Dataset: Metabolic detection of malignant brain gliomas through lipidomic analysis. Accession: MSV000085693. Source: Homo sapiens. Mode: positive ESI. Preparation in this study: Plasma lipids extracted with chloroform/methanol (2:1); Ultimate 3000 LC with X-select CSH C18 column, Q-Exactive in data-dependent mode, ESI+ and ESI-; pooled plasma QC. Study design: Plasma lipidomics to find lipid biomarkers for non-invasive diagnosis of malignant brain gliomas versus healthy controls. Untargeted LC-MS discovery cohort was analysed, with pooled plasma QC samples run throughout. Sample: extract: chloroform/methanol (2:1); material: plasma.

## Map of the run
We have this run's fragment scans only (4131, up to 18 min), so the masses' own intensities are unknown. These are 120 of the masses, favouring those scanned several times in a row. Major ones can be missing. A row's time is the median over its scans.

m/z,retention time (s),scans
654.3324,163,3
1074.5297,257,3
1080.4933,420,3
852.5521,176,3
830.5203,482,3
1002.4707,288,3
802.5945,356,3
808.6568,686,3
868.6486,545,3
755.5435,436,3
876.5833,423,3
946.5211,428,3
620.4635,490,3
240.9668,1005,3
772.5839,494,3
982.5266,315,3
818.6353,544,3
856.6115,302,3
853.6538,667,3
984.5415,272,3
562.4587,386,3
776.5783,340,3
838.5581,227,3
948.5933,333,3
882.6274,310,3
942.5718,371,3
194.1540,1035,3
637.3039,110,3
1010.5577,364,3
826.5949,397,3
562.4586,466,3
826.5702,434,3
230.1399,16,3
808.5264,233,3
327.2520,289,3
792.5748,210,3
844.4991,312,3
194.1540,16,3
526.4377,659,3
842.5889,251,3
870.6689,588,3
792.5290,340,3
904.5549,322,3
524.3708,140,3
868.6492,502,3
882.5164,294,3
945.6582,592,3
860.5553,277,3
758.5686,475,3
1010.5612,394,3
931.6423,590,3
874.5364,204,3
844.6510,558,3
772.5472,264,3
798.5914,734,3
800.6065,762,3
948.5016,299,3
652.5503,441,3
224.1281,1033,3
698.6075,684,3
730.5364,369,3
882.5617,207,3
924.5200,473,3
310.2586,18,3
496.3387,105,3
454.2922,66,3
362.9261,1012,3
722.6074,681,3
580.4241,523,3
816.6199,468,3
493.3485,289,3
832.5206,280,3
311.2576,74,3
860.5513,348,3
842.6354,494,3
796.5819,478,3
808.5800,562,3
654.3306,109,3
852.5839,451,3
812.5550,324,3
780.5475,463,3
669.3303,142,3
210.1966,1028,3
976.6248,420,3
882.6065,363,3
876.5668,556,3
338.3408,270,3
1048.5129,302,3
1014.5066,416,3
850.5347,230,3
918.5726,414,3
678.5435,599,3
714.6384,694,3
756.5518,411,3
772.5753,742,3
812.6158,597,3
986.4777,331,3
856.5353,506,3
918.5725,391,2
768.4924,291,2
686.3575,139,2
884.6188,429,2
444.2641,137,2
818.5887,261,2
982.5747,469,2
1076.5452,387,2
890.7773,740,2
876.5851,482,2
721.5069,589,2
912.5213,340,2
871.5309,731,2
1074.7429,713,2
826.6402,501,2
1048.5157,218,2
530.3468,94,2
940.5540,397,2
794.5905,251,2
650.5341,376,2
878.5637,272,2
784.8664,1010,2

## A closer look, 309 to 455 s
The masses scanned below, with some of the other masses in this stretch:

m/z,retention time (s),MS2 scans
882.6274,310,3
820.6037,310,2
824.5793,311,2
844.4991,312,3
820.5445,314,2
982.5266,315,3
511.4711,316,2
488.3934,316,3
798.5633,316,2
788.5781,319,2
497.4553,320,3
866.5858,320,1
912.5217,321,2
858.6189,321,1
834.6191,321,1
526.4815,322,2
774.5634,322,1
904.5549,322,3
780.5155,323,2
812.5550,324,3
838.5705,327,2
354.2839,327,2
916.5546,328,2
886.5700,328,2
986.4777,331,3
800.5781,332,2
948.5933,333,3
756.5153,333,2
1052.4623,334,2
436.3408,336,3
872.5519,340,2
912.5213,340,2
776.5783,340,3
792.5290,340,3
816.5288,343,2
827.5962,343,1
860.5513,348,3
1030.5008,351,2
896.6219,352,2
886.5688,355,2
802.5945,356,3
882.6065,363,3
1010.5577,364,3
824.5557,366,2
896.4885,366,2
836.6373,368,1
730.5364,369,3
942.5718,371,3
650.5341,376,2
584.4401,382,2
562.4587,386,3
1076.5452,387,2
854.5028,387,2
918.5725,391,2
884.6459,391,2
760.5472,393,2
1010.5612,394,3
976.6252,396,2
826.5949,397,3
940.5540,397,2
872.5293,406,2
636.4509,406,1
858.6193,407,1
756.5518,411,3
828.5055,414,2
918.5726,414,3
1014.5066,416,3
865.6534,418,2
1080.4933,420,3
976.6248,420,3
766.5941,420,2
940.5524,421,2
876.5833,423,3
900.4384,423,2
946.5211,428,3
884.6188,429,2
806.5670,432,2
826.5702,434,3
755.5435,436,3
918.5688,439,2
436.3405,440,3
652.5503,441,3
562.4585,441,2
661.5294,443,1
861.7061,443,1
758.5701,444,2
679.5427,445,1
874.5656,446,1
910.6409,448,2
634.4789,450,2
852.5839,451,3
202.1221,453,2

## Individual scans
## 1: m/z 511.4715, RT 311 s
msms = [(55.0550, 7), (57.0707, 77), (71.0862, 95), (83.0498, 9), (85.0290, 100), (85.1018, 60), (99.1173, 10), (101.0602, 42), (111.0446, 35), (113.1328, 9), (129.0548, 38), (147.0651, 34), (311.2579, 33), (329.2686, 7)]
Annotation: The ion is C32H63O4+. Confidence 0.92. Likely class: Fatty Acyls.
Peak assignments: m/z 55.0550 C4H7+ | m/z 57.0707 C4H9+ | m/z 71.0862 C5H11+ | m/z 83.0498 C5H7O+ | m/z 85.0290 C4H5O2+ | m/z 85.1018 C6H13+ | m/z 99.1173 C7H15+ | m/z 101.0602 C5H9O2+ | m/z 111.0446 C6H7O2+ | m/z 113.1328 C8H17+ | m/z 129.0548 C6H9O3+ | m/z 147.0651 C6H11O4+ | m/z 311.2579 C19H35O3+ | m/z 329.2686 C19H37O4+

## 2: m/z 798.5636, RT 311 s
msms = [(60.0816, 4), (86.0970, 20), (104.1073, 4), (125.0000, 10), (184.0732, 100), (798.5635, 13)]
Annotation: [M+H]+ of PC 36:4;O, C44H80NO9P. Confidence 0.97.
Peak assignments: m/z 60.0816 C3H10N+ | m/z 86.0970 C5H12N+ | m/z 125.0000 C2H6O4P+ | m/z 798.5635 C44H81NO9P+ (precursor)

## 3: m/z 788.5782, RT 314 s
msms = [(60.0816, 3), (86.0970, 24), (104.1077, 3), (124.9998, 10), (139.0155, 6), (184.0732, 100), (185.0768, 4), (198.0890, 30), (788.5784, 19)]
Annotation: Best ion formula, uncertain: C43H83NO9P+.
Peak assignments: m/z 86.0970 C5H12N+ | m/z 124.9998 C2H6O4P+ | m/z 139.0155 C3H8O4P+ | m/z 198.0890 C6H17NO4P+ | m/z 788.5784 C43H83NO9P+ (precursor)

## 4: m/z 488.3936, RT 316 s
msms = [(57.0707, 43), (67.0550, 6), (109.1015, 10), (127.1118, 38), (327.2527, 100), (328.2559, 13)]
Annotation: Best ion formula, uncertain: C27H54NO6+.
Peak assignments: m/z 57.0707 C4H9+ | m/z 67.0550 C5H7+ | m/z 109.1015 C8H13+ | m/z 127.1118 C8H15O+ | m/z 327.2527 C19H35O4+

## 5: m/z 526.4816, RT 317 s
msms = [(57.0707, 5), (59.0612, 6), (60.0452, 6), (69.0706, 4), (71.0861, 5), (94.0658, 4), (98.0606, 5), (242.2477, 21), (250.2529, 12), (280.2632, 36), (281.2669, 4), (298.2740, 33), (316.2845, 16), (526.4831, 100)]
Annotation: The ion is C32H64NO4+. Confidence 0.95.
Peak assignments: m/z 57.0707 C4H9+ | m/z 60.0452 C2H6NO+ | m/z 69.0706 C5H9+ | m/z 71.0861 C5H11+ | m/z 94.0658 C6H8N+ | m/z 98.0606 C5H8NO+ | m/z 242.2477 C15H32NO+ | m/z 250.2529 C17H32N+ | m/z 280.2632 C18H34NO+ | m/z 298.2740 C18H36NO2+ | m/z 316.2845 C18H38NO3+ | m/z 526.4831 C32H64NO4+ (precursor)

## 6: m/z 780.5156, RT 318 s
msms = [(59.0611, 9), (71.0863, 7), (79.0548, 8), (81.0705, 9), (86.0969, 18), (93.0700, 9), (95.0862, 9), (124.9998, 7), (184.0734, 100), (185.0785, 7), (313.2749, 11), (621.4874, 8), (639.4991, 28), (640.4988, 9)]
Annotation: The ion is C43H75NO9P+. Confidence 0.95. Likely class: Glycerophospholipids.
Peak assignments: m/z 71.0863 C5H11+ | m/z 79.0548 C6H7+ | m/z 81.0705 C6H9+ | m/z 86.0969 C5H12N+ | m/z 93.0700 C7H9+ | m/z 95.0862 C7H11+ | m/z 124.9998 C2H6O4P+ | m/z 313.2749 C19H37O3+ | m/z 639.4991 C41H67O5+

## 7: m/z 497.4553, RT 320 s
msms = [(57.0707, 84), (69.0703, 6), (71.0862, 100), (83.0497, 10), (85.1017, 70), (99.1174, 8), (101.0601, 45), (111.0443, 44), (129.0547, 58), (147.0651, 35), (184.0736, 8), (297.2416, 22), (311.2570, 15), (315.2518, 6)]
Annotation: The ion is C31H61O4+. Confidence 0.99. Likely class: Fatty Acyls.
Peak assignments: m/z 57.0707 C4H9+ | m/z 69.0703 C5H9+ | m/z 71.0862 C5H11+ | m/z 83.0497 C5H7O+ | m/z 85.1017 C6H13+ | m/z 99.1174 C7H15+ | m/z 101.0601 C5H9O2+ | m/z 111.0443 C6H7O2+ | m/z 129.0547 C6H9O3+ | m/z 147.0651 C6H11O4+ | m/z 297.2416 C18H33O3+ | m/z 311.2570 C19H35O3+ | m/z 315.2518 C18H35O4+

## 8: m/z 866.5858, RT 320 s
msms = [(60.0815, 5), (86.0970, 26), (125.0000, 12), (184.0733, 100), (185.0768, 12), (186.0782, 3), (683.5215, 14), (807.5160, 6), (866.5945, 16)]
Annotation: A weak lead: PC 40:6;O2, C48H84NO10P, [M+H]+. Confidence 0.68.
Peak assignments: m/z 60.0815 C3H10N+ | m/z 86.0970 C5H12N+ | m/z 125.0000 C2H6O4P+ | m/z 807.5160 C45H76O10P+ (C3H9N lost) | m/z 866.5945 C48H85NO10P+ (precursor)

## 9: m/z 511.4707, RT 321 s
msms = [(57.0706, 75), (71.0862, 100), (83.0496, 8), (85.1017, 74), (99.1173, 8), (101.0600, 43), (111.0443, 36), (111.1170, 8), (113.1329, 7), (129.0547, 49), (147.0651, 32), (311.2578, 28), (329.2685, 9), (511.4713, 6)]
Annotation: The ion is C32H63O4+. Confidence 0.99. Likely class: Fatty Acyls.
Peak assignments: m/z 57.0706 C4H9+ | m/z 71.0862 C5H11+ | m/z 83.0496 C5H7O+ | m/z 85.1017 C6H13+ | m/z 99.1173 C7H15+ | m/z 101.0600 C5H9O2+ | m/z 111.0443 C6H7O2+ | m/z 111.1170 C8H15+ | m/z 113.1329 C8H17+ | m/z 129.0547 C6H9O3+ | m/z 147.0651 C6H11O4+ | m/z 311.2578 C19H35O3+ | m/z 329.2685 C19H37O4+ | m/z 511.4713 C32H63O4+ (precursor)

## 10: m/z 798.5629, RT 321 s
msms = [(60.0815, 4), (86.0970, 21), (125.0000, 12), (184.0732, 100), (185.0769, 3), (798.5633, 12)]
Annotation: [M+H]+ of PC 36:4;O, C44H80NO9P. Confidence 0.97.
Peak assignments: m/z 60.0815 C3H10N+ | m/z 86.0970 C5H12N+ | m/z 125.0000 C2H6O4P+ | m/z 798.5633 C44H81NO9P+ (precursor)

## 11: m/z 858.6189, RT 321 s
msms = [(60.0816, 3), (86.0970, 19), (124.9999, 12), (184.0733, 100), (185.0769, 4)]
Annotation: Best ion formula, uncertain: C47H89NO10P+. Confidence 0.50.
Peak assignments: m/z 86.0970 C5H12N+ | m/z 124.9999 C2H6O4P+

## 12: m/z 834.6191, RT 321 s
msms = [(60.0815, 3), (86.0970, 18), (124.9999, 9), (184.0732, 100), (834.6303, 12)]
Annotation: Best ion formula, uncertain: C45H89NO10P+. Confidence 0.83. Likely class: Glycerophospholipids. This scan alone may not settle the call.
Peak assignments: m/z 86.0970 C5H12N+ | m/z 124.9999 C2H6O4P+ | m/z 834.6303 C45H89NO10P+ (precursor)

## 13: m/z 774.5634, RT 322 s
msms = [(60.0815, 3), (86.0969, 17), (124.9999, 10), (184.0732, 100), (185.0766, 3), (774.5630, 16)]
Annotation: The ion is C42H81NO9P+. Confidence 0.95. Likely class: Glycerophospholipids.
Peak assignments: m/z 86.0969 C5H12N+ | m/z 124.9999 C2H6O4P+ | m/z 774.5630 C42H81NO9P+ (precursor)

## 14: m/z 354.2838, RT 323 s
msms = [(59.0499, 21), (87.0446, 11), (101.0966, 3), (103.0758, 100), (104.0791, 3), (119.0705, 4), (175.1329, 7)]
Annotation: C17H40NO6+; most likely C17H36O6 as [M+NH4]+. No structure assigned. Confidence 0.95. Likely class: Organooxygen compounds.
Ranked candidates for C17H36O6 [M+NH4]+: CCCCOCCOCCOCOCCOCCOCCCC (42%) | none of these (58%)
Peak assignments: m/z 59.0499 C3H7O+ | m/z 87.0446 C4H7O2+ | m/z 103.0758 C5H11O2+ | m/z 175.1329 C9H19O3+

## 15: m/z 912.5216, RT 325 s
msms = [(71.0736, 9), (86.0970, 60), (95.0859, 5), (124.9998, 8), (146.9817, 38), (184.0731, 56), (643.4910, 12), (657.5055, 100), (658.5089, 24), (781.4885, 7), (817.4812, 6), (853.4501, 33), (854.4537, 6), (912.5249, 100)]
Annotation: Mass differences fit C3H9N to 853.4501. Fragments with one fitting formula: 95.0859 C7H11+, 86.0970 C5H12N+.

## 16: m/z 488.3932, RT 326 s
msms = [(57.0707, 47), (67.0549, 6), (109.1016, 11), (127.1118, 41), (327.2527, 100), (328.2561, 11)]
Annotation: Best ion formula, uncertain: C27H54NO6+.
Peak assignments: m/z 57.0707 C4H9+ | m/z 67.0549 C5H7+ | m/z 109.1016 C8H13+ | m/z 127.1118 C8H15O+ | m/z 327.2527 C19H35O4+

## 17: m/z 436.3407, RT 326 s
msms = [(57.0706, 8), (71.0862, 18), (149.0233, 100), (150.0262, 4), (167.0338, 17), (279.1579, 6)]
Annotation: C26H46NO4+; most likely C26H42O4 as [M+NH4]+. No structure assigned. Confidence 0.93. Likely class: Benzene and substituted derivatives.
Ranked candidates for C26H42O4 [M+NH4]+: Dinonyl phthalate, CCCCCCCCCOC(=O)c1ccccc1C(=O)OCCCCCCCCC (11%) | Octyl decyl phthalate, CCCCCCCCCCOC(=O)c1ccccc1C(=O)OCCCCCCCC (5%) | 1-O-heptyl 2-O-undecyl benzene-1,2-dicarboxylate, CCCCCCCCCCCOC(=O)c1ccccc1C(=O)OCCCCCCC (4%) | bis(2-ethylheptyl) benzene-1,2-dicarboxylate, CCCCCC(CC)COC(=O)c1ccccc1C(=O)OCC(CC)CCCCC (3%) | none of these (77%)
Peak assignments: m/z 57.0706 C4H9+ | m/z 71.0862 C5H11+ | m/z 149.0233 C8H5O3+ | m/z 167.0338 C8H7O4+ | m/z 279.1579 C16H23O4+

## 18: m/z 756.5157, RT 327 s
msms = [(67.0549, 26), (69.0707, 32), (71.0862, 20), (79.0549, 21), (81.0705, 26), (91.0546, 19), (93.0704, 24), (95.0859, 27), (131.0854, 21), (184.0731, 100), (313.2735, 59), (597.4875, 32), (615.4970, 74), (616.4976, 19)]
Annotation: The ion is C41H75NO9P+. Confidence 0.97. Likely class: Glycerophospholipids.
Peak assignments: m/z 67.0549 C5H7+ | m/z 69.0707 C5H9+ | m/z 71.0862 C5H11+ | m/z 79.0549 C6H7+ | m/z 81.0705 C6H9+ | m/z 91.0546 C7H7+ | m/z 93.0704 C7H9+ | m/z 95.0859 C7H11+ | m/z 131.0854 C10H11+ | m/z 313.2735 C19H37O3+ | m/z 615.4970 C39H67O5+

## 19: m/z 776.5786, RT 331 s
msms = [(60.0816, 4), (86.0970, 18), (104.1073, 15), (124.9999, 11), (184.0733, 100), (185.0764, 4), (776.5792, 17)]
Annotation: C42H83NO9P+; most likely C42H82NO9P as [M+H]+. No structure assigned. Confidence 0.85. Likely class: Glycerophospholipids.
Peak assignments: m/z 86.0970 C5H12N+ | m/z 104.1073 C5H14NO+ | m/z 124.9999 C2H6O4P+ | m/z 776.5792 C42H83NO9P+ (precursor)

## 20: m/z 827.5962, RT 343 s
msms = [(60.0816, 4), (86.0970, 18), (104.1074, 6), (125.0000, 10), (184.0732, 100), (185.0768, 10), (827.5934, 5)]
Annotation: A weak lead: PC 38:4;O, C46H84NO9P, [M+H]+. The selected precursor is its M+1 isotope peak. Confidence 0.53.

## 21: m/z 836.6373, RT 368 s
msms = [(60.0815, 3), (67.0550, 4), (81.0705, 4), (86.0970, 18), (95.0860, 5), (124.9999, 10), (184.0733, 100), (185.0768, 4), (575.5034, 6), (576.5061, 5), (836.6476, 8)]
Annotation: Fragments with one fitting formula: 95.0860 C7H11+, 86.0970 C5H12N+.

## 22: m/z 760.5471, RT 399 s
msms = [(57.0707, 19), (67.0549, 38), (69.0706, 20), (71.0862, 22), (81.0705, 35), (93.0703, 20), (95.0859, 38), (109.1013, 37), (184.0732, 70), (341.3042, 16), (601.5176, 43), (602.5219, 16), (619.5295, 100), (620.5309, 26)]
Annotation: Best ion formula, uncertain: C41H79NO9P+. Confidence 0.79. Likely class: Glycerophospholipids.
Peak assignments: m/z 57.0707 C4H9+ | m/z 67.0549 C5H7+ | m/z 69.0706 C5H9+ | m/z 71.0862 C5H11+ | m/z 81.0705 C6H9+ | m/z 93.0703 C7H9+ | m/z 95.0859 C7H11+ | m/z 109.1013 C8H13+ | m/z 341.3042 C21H41O3+ | m/z 601.5176 C39H69O4+ | m/z 619.5295 C39H71O5+

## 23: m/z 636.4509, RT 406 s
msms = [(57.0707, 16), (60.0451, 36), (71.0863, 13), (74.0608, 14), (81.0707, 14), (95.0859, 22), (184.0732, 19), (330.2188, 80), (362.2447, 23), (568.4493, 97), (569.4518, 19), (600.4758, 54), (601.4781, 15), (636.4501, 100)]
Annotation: Best ion formula, uncertain: C35H68Cl2NO4+. Confidence 0.54.
Peak assignments: m/z 57.0707 C4H9+ | m/z 60.0451 C2H6NO+ | m/z 71.0863 C5H11+ | m/z 74.0608 C3H8NO+ | m/z 81.0707 C6H9+ | m/z 95.0859 C7H11+ | m/z 330.2188 C18H33ClNO2+ | m/z 362.2447 C19H37ClNO3+ | m/z 568.4493 C34H63ClNO3+ | m/z 600.4758 C35H67ClNO4+ (HCl lost) | m/z 636.4501 C35H68Cl2NO4+ (precursor)

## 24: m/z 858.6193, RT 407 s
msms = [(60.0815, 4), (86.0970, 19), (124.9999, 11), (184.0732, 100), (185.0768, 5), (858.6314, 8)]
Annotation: Best ion formula, uncertain: C47H89NO10P+. Confidence 0.50.
Peak assignments: m/z 86.0970 C5H12N+ | m/z 124.9999 C2H6O4P+ | m/z 858.6314 C47H89NO10P+ (precursor)

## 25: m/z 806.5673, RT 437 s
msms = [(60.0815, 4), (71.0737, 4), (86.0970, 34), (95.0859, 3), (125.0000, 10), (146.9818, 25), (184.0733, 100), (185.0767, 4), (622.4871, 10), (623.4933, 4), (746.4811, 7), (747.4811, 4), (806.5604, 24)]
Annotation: Probably PC 38:6, C46H80NO8P, as [M+H]+. Confidence 0.79.
Peak assignments: m/z 86.0970 C5H12N+ | m/z 125.0000 C2H6O4P+ | m/z 622.4871 C40H64NO4+

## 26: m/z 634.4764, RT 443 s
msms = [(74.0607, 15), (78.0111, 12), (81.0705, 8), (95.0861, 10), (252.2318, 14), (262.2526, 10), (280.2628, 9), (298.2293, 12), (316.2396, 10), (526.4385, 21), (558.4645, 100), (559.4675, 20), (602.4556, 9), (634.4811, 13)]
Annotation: Fragments with one fitting formula: 95.0861 C7H11+, 81.0705 C6H9+, 74.0607 C3H8NO+. Ranked ion formulas (unconfirmed): C36H64N3O6+ 0.10.

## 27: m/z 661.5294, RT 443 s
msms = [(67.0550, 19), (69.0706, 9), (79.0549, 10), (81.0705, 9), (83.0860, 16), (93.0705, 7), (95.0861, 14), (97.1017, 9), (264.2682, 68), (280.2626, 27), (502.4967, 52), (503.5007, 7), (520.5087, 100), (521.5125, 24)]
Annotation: Probably PE-Cer 34:1;O2, C36H73N2O6P, as [M+H]+. Confidence 0.78.
Peak assignments: m/z 67.0550 C5H7+ | m/z 69.0706 C5H9+ | m/z 79.0549 C6H7+ | m/z 81.0705 C6H9+ | m/z 83.0860 C6H11+ | m/z 93.0705 C7H9+ | m/z 95.0861 C7H11+ | m/z 97.1017 C7H13+ | m/z 264.2682 C18H34N+ | m/z 280.2626 C18H34NO+ | m/z 502.4967 C34H64NO+ | m/z 520.5087 C34H66NO2+

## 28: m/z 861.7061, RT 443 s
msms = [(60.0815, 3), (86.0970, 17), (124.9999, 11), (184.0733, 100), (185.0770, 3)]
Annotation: C48H98N2O8P+; most likely C48H94NO8P as [M+NH4]+. No structure assigned. Confidence 0.78.
Peak assignments: m/z 86.0970 C5H12N+ | m/z 124.9999 C2H6O4P+

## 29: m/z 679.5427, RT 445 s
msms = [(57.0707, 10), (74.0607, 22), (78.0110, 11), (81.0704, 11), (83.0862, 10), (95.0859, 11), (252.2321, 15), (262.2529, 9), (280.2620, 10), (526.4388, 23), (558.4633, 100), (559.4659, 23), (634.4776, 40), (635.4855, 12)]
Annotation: Fragments with one fitting formula: 95.0859 C7H11+, 83.0862 C6H11+, 81.0704 C6H9+, 74.0607 C3H8NO+, 57.0707 C4H9+.

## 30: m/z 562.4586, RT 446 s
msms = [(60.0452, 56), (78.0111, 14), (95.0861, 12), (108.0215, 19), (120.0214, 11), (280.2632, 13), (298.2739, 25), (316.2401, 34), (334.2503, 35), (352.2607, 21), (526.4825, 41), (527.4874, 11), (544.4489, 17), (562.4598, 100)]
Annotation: Mass differences fit H2O to 544.4489, HCl to 526.4825. Fragments with one fitting formula: 95.0861 C7H11+, 60.0452 C2H6NO+.

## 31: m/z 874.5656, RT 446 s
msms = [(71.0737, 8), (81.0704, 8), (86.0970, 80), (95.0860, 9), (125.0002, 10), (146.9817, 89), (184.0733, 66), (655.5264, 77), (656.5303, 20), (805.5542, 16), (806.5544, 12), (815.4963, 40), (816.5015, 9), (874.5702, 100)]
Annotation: Mass differences fit C3H9N to 815.4963. Fragments with one fitting formula: 95.0860 C7H11+, 86.0970 C5H12N+, 81.0704 C6H9+.

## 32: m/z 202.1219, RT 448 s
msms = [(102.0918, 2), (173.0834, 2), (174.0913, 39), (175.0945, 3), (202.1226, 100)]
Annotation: Tentatively 6-ethoxy-2,4-dimethylquinoline, CCOc1ccc2nc(C)cc(C)c2c1 (C13H15NO, [M+H]+). Confidence 0.66.
Ranked candidates for C13H15NO [M+H]+: 6-ethoxy-2,4-dimethylquinoline, CCOc1ccc2nc(C)cc(C)c2c1 (66%) | none of these (34%)
Peak assignments: m/z 102.0918 C5H12NO+ | m/z 174.0913 C11H12NO+ (C2H4 lost) | m/z 202.1226 C13H16NO+ (precursor)

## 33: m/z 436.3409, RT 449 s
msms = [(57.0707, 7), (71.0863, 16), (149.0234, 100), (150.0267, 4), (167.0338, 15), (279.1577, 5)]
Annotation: C26H46NO4+; most likely C26H42O4 as [M+NH4]+. No structure assigned. Confidence 0.93. Likely class: Benzene and substituted derivatives.
Ranked candidates for C26H42O4 [M+NH4]+: Dinonyl phthalate, CCCCCCCCCOC(=O)c1ccccc1C(=O)OCCCCCCCCC (11%) | Octyl decyl phthalate, CCCCCCCCCCOC(=O)c1ccccc1C(=O)OCCCCCCCC (5%) | 1-O-heptyl 2-O-undecyl benzene-1,2-dicarboxylate, CCCCCCCCCCCOC(=O)c1ccccc1C(=O)OCCCCCCC (4%) | bis(2-ethylheptyl) benzene-1,2-dicarboxylate, CCCCCC(CC)COC(=O)c1ccccc1C(=O)OCC(CC)CCCCC (3%) | none of these (77%)
Peak assignments: m/z 57.0707 C4H9+ | m/z 71.0863 C5H11+ | m/z 149.0234 C8H5O3+ | m/z 167.0338 C8H7O4+

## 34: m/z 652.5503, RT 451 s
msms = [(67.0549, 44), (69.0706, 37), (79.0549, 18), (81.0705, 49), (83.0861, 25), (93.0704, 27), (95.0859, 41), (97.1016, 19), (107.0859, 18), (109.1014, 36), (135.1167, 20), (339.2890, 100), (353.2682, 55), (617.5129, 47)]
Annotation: Best ion formula, uncertain: C39H74NO6+.
Peak assignments: m/z 67.0549 C5H7+ | m/z 69.0706 C5H9+ | m/z 79.0549 C6H7+ | m/z 81.0705 C6H9+ | m/z 83.0861 C6H11+ | m/z 93.0704 C7H9+ | m/z 95.0859 C7H11+ | m/z 97.1016 C7H13+ | m/z 107.0859 C8H11+ | m/z 109.1014 C8H13+ | m/z 135.1167 C10H15+ | m/z 339.2890 C21H39O3+ | m/z 353.2682 C21H37O4+ | m/z 617.5129 C39H69O5+ (H2O + NH3 lost)

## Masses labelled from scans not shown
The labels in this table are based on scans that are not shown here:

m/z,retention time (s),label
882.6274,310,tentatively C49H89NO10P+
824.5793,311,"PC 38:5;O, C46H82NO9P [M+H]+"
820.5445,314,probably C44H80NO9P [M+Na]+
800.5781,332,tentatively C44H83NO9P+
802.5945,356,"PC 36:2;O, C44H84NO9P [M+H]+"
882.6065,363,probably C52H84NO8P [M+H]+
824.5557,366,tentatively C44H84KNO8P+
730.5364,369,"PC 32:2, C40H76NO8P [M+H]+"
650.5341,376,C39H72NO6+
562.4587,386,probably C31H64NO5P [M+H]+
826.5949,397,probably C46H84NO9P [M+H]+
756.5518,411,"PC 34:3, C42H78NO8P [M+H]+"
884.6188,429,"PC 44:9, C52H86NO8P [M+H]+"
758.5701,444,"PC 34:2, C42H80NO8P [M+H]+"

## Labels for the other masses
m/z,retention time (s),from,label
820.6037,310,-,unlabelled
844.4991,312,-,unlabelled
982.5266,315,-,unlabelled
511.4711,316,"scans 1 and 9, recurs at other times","C32H63O4+ (perhaps background, or a peak's tail)"
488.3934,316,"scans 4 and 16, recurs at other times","tentatively C27H54NO6+ (perhaps background, or a peak's tail)"
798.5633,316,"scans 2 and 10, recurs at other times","PC 36:4;O, C44H80NO9P [M+H]+ (perhaps background, or a peak's tail)"
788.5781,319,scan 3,tentatively C43H83NO9P+
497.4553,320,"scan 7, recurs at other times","C31H61O4+ (perhaps background, or a peak's tail)"
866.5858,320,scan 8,"tentatively PC 40:6;O2, C48H84NO10P [M+H]+"
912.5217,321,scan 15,unlabelled
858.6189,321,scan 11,tentatively C47H89NO10P+
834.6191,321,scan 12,tentatively C45H89NO10P+
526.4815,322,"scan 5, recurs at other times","C32H64NO4+ (perhaps background, or a peak's tail)"
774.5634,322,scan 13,C42H81NO9P+
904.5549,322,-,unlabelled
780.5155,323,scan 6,C43H75NO9P+
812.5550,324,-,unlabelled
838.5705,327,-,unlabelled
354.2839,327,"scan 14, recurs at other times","probably C17H36O6 [M+NH4]+ (perhaps background, or a peak's tail)"
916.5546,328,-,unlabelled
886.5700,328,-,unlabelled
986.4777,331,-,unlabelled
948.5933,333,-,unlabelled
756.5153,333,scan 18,C41H75NO9P+
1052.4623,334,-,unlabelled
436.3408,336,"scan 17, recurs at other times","probably C26H42O4 [M+NH4]+ (perhaps background, or a peak's tail)"
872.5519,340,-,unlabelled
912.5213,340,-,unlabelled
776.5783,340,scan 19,probably C42H82NO9P [M+H]+
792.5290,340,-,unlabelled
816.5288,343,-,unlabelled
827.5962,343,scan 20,perhaps an isotope peak of C46H85NO9P+
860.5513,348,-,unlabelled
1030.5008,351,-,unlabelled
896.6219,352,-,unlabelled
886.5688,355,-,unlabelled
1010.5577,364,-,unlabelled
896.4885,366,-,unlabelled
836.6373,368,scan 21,unlabelled
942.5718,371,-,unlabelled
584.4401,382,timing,probably [M+Na]+ of the molecule that gives 562.4587 (C31H64NO5P)
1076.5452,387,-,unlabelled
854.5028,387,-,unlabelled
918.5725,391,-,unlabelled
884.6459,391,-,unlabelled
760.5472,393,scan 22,tentatively C41H79NO9P+
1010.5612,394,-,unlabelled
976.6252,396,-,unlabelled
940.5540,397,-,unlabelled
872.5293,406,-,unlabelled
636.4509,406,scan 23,tentatively C35H68Cl2NO4+
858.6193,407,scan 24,tentatively C47H89NO10P+
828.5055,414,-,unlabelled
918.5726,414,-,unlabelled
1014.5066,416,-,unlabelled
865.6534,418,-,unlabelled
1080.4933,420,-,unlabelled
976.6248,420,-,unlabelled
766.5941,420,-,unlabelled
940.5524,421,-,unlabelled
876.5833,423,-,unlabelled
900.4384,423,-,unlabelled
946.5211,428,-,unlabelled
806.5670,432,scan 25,"likely PC 38:6, C46H80NO8P [M+H]+"
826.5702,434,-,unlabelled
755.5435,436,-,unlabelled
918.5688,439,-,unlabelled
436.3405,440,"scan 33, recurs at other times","probably C26H42O4 [M+NH4]+ (perhaps background, or a peak's tail)"
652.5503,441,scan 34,tentatively C39H74NO6+
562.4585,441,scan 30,unlabelled
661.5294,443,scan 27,"likely PE-Cer 34:1;O2, C36H73N2O6P [M+H]+"
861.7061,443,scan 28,probably C48H94NO8P [M+NH4]+
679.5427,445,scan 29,unlabelled
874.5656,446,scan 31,unlabelled
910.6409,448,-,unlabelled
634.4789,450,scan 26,unlabelled
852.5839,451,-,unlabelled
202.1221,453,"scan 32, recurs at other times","tentatively 6-ethoxy-2,4-dimethylquinoline, C13H15NO [M+H]+ (perhaps background, or a peak's tail)"

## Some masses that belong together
- At 386 s, 2 masses probably come from one molecule, C31H64NO5P: 562.4587 [M+H]+ and 584.4401 [M+Na]+.